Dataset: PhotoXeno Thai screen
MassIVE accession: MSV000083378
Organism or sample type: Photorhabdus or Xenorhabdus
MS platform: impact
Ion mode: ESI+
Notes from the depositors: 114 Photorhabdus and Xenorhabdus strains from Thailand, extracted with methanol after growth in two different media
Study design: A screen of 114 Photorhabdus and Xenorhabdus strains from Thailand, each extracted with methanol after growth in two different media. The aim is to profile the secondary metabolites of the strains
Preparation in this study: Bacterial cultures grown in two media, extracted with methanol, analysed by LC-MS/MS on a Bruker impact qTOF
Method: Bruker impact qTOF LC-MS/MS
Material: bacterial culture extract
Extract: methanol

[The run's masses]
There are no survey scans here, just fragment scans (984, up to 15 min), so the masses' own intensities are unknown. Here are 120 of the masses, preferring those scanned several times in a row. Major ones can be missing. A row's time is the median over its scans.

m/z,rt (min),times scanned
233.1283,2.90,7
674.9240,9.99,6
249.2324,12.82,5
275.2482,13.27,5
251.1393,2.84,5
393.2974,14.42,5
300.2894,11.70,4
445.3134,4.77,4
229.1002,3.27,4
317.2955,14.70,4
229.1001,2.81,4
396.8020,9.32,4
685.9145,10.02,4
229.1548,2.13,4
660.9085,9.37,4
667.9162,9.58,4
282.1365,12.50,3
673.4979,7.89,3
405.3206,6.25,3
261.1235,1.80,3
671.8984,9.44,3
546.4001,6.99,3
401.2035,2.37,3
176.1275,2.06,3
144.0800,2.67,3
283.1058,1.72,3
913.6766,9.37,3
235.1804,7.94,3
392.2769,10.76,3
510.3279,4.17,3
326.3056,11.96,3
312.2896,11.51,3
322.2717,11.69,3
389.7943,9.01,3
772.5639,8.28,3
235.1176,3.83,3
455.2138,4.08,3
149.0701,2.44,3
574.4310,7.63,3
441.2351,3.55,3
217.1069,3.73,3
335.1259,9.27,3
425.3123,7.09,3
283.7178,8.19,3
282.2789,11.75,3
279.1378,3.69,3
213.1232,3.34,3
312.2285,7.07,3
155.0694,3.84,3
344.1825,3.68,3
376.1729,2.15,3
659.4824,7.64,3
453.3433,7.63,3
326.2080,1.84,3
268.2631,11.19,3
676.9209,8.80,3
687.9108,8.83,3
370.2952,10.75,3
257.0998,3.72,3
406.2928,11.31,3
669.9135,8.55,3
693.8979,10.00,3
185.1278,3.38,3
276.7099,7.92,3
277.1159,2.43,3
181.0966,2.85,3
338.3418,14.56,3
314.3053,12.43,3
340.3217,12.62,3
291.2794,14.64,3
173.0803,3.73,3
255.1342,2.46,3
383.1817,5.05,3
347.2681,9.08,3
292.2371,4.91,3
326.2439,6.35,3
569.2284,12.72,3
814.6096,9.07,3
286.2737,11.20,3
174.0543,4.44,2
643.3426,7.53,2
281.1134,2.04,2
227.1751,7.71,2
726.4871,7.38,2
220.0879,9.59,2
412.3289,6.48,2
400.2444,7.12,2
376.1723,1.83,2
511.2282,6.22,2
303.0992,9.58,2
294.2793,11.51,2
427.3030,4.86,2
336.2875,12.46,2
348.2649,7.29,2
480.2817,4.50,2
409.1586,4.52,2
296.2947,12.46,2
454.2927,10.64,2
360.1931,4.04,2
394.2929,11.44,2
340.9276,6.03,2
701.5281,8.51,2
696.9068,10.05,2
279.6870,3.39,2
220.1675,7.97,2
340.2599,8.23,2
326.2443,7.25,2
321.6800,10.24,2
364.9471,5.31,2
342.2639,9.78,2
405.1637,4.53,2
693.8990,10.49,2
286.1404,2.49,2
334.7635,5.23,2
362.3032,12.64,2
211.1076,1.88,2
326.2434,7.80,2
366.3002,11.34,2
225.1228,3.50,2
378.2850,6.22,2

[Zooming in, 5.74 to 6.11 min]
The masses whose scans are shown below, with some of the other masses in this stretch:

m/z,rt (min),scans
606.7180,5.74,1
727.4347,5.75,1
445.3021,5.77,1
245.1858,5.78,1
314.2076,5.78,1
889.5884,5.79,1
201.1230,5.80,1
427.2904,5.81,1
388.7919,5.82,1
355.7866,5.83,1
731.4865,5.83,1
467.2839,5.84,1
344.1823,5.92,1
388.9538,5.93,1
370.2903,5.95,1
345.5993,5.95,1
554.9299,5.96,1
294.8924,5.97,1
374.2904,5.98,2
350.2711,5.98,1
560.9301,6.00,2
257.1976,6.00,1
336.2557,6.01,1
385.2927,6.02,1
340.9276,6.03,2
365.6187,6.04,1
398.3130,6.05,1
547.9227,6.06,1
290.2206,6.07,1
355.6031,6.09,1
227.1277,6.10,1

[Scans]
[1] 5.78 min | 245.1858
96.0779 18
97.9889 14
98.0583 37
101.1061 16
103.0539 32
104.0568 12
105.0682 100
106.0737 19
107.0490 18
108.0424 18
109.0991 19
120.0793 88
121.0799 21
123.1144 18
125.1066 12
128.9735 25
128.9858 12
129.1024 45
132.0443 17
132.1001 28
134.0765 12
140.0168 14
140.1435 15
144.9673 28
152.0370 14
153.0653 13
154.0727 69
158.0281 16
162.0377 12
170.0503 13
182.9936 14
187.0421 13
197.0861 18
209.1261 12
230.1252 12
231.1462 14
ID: By mass alone: 140.1435 C9H18N+, 101.1061 C5H13N2+. Candidate ion formulas, none certain: C12H25N2O3+, score 0.10.

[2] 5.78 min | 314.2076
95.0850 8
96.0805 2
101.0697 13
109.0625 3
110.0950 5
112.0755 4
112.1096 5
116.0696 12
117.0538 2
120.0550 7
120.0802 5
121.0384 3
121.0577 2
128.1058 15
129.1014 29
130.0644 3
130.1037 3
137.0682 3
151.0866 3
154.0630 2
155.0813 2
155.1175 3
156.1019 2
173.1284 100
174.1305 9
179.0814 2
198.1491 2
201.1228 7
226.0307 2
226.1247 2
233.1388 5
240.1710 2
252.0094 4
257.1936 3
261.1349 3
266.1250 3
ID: Ion formula probably C20H28NO2+. The call may need more than this one scan. Much of the strong signal is not assigned to this ion.

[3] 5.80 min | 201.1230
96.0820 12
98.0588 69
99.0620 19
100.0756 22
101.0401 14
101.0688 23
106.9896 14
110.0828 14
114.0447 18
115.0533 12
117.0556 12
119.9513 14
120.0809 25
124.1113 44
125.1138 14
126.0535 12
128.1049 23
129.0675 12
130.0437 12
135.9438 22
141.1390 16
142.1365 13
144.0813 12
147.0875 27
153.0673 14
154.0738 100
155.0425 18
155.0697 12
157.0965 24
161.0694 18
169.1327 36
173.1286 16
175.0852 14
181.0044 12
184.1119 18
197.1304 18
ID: Neutral losses: CO to 173.1286. By mass alone: 141.1390 C8H17N2+, 101.0688 C4H9N2O+, 96.0820 C6H10N+. Candidate ion formulas, none certain: C9H17N2O3+, score 0.27.

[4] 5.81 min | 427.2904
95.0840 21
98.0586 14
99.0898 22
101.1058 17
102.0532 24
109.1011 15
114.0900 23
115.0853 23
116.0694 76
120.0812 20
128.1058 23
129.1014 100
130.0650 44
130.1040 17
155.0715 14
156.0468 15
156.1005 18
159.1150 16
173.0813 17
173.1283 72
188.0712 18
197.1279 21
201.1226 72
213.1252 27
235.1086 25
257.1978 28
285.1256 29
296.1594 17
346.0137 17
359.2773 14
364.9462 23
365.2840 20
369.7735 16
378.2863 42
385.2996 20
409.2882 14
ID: Ion formula probably C21H39N4O5+. Another ion of the same compound would help confirm this.
Peak assignments: m/z 296.1594 C14H22N3O4+; m/z 257.1978 C12H25N4O2+; m/z 213.1252 C15H17O+; m/z 201.1226 C9H17N2O3+; m/z 197.1279 C10H17N2O2+; m/z 188.0712 C11H10NO2+; m/z 173.1283 C8H17N2O2+; m/z 159.1150 C12H15+; m/z 156.1005 C8H14NO2+; m/z 130.0650 C9H8N+; m/z 128.1058 C7H14NO+; m/z 120.0812 C8H10N+; m/z 116.0694 C5H10NO2+; m/z 115.0853 C5H11N2O+; m/z 114.0900 C6H12NO+; m/z 109.1011 C8H13+; m/z 101.1058 C5H13N2+; m/z 99.0898 C5H11N2+; m/z 98.0586 C5H8NO+; m/z 95.0840 C7H11+

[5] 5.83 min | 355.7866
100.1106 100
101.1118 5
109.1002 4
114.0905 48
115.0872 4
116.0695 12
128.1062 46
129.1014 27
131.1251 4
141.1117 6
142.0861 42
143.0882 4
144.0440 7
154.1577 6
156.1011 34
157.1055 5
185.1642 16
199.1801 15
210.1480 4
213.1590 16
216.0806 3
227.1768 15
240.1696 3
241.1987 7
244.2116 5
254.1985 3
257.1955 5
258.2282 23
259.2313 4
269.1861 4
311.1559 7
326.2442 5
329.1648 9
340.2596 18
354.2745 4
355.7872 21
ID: By mass alone: 154.1577 C10H20N+, 116.0695 C5H10NO2+, 100.1106 C6H14N+.

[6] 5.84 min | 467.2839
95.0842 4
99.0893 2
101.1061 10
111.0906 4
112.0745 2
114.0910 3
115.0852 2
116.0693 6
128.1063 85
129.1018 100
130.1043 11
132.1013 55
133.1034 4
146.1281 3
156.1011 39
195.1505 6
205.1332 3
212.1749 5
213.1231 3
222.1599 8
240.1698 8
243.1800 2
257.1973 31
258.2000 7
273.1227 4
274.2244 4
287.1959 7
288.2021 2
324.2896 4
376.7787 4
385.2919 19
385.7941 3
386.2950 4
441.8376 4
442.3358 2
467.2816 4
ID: Ion formula probably C21H40N4NaO6+. Another ion of the same compound would help confirm this.
Peak assignments: m/z 467.2816 C21H40N4NaO6+ (precursor); m/z 222.1599 C12H20N3O+; m/z 212.1749 C11H22N3O+; m/z 156.1011 C8H14NO2+; m/z 132.1013 C6H14NO2+; m/z 128.1063 C7H14NO+; m/z 116.0693 C5H10NO2+; m/z 101.1061 C5H13N2+

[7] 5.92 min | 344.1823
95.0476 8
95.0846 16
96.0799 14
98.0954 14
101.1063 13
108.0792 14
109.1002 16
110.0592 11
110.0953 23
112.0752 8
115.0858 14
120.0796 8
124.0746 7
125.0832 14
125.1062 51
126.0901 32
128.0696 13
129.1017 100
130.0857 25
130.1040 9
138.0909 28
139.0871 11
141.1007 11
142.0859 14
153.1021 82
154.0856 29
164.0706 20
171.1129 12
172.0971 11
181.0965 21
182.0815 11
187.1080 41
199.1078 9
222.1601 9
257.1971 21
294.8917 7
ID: By mass alone: 115.0858 C5H11N2O+, 101.1063 C5H13N2+, 98.0954 C6H12N+.

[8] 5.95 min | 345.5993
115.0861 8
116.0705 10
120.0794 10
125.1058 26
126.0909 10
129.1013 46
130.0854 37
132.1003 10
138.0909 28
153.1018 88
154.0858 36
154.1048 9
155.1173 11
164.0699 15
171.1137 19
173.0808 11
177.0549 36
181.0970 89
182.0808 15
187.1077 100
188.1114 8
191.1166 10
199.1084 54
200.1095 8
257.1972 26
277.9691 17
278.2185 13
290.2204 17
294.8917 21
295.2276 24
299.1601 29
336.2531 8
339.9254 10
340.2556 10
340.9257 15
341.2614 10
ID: By mass alone: 116.0705 C5H10NO2+, 115.0861 C5H11N2O+.

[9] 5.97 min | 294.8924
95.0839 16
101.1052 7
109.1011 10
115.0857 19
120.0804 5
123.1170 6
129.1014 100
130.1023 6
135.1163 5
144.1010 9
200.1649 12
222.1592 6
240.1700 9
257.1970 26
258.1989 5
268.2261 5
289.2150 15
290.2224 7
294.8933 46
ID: No annotation.

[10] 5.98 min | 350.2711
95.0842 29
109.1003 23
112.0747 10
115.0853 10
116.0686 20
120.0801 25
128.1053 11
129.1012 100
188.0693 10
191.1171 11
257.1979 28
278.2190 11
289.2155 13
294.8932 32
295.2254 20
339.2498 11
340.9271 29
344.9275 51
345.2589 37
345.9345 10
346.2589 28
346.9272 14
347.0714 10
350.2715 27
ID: Ion formula probably C21H36NO3+. A better scan would help confirm this. Much of the strong signal is not assigned to this ion.

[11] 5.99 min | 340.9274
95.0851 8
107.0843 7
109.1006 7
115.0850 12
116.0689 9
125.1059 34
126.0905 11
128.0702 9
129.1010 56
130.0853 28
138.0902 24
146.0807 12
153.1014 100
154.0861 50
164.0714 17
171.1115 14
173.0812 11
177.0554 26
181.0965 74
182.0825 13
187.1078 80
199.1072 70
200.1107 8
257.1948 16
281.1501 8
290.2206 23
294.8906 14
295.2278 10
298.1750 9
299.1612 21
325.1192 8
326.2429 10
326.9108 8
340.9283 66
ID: By mass alone: 116.0689 C5H10NO2+, 115.0850 C5H11N2O+.

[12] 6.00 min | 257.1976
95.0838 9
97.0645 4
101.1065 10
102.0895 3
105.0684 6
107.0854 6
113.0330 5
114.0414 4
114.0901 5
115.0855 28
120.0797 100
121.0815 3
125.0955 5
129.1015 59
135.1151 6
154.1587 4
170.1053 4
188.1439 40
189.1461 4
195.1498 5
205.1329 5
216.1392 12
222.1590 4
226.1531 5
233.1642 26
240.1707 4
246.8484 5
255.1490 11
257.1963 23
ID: The ion at 129.1015 would be the monomer if this is a proton-bound dimer. By mass alone: 115.0855 C5H11N2O+, 101.1065 C5H13N2+.

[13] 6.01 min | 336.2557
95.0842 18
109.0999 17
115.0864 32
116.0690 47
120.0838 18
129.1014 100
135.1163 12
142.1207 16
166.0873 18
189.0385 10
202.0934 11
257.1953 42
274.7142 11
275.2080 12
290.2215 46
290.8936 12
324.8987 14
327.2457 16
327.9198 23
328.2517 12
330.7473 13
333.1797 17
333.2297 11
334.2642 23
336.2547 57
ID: By mass alone: 116.0690 C5H10NO2+, 115.0864 C5H11N2O+.

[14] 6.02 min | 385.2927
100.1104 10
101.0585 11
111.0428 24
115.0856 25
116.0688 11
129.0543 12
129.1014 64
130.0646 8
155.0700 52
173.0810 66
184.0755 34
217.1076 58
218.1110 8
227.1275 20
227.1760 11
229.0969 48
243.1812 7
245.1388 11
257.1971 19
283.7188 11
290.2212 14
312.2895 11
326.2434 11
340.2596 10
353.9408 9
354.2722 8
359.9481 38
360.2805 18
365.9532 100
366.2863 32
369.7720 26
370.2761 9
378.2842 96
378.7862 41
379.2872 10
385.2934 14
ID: By mass alone: 116.0688 C5H10NO2+, 115.0856 C5H11N2O+, 100.1104 C6H14N+.

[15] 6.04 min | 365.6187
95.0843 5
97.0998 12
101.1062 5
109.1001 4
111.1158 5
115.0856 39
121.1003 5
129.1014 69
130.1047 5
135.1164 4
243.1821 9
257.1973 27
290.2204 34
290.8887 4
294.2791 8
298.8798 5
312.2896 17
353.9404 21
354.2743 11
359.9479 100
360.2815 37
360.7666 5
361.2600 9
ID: By mass alone: 115.0856 C5H11N2O+, 111.1158 C8H15+, 101.1062 C5H13N2+, 97.0998 C7H13+.

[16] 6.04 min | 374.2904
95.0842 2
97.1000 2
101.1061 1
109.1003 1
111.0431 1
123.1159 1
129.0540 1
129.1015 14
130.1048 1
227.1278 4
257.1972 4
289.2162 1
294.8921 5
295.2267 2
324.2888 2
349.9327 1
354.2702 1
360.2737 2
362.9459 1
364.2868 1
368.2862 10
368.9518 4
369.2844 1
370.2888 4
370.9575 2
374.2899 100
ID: By mass alone: 101.1061 C5H13N2+, 97.1000 C7H13+.

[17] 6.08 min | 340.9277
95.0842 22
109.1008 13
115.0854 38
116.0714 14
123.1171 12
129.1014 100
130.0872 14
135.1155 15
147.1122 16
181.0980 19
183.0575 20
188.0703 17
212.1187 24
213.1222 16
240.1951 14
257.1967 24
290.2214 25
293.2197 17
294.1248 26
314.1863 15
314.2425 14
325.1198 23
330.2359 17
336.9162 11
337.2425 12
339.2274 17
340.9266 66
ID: By mass alone: 130.0872 C6H12NO2+, 123.1171 C9H15+, 116.0714 C5H10NO2+, 115.0854 C5H11N2O+.

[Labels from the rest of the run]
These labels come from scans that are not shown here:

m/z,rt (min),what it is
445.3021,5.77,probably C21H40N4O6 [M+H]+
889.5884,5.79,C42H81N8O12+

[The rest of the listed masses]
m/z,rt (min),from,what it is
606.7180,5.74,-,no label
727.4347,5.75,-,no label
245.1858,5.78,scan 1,no label
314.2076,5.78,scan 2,tentatively C20H28NO2+ (the spectrum may be mixed)
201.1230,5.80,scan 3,no label
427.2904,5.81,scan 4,tentatively C21H39N4O5+
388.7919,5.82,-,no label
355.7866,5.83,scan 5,no label
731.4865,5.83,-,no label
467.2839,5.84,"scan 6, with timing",probably [M+Na]+ of the molecule that gives 445.3021 (C21H40N4O6)
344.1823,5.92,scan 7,no label
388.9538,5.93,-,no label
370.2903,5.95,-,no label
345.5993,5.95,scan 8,no label
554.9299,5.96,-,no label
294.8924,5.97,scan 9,no label
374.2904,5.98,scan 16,no label
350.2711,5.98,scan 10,tentatively C21H36NO3+ (the spectrum may be mixed)
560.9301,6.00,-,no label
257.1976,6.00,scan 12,no label
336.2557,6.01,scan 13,no label
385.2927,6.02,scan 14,no label
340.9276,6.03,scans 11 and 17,no label
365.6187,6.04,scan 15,no label
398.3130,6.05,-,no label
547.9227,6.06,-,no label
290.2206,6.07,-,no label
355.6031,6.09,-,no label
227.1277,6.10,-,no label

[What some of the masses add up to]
- At 5.77 min, 2 masses probably come from one molecule, C21H40N4O6: 445.3021 [M+H]+ and 467.2839 [M+Na]+.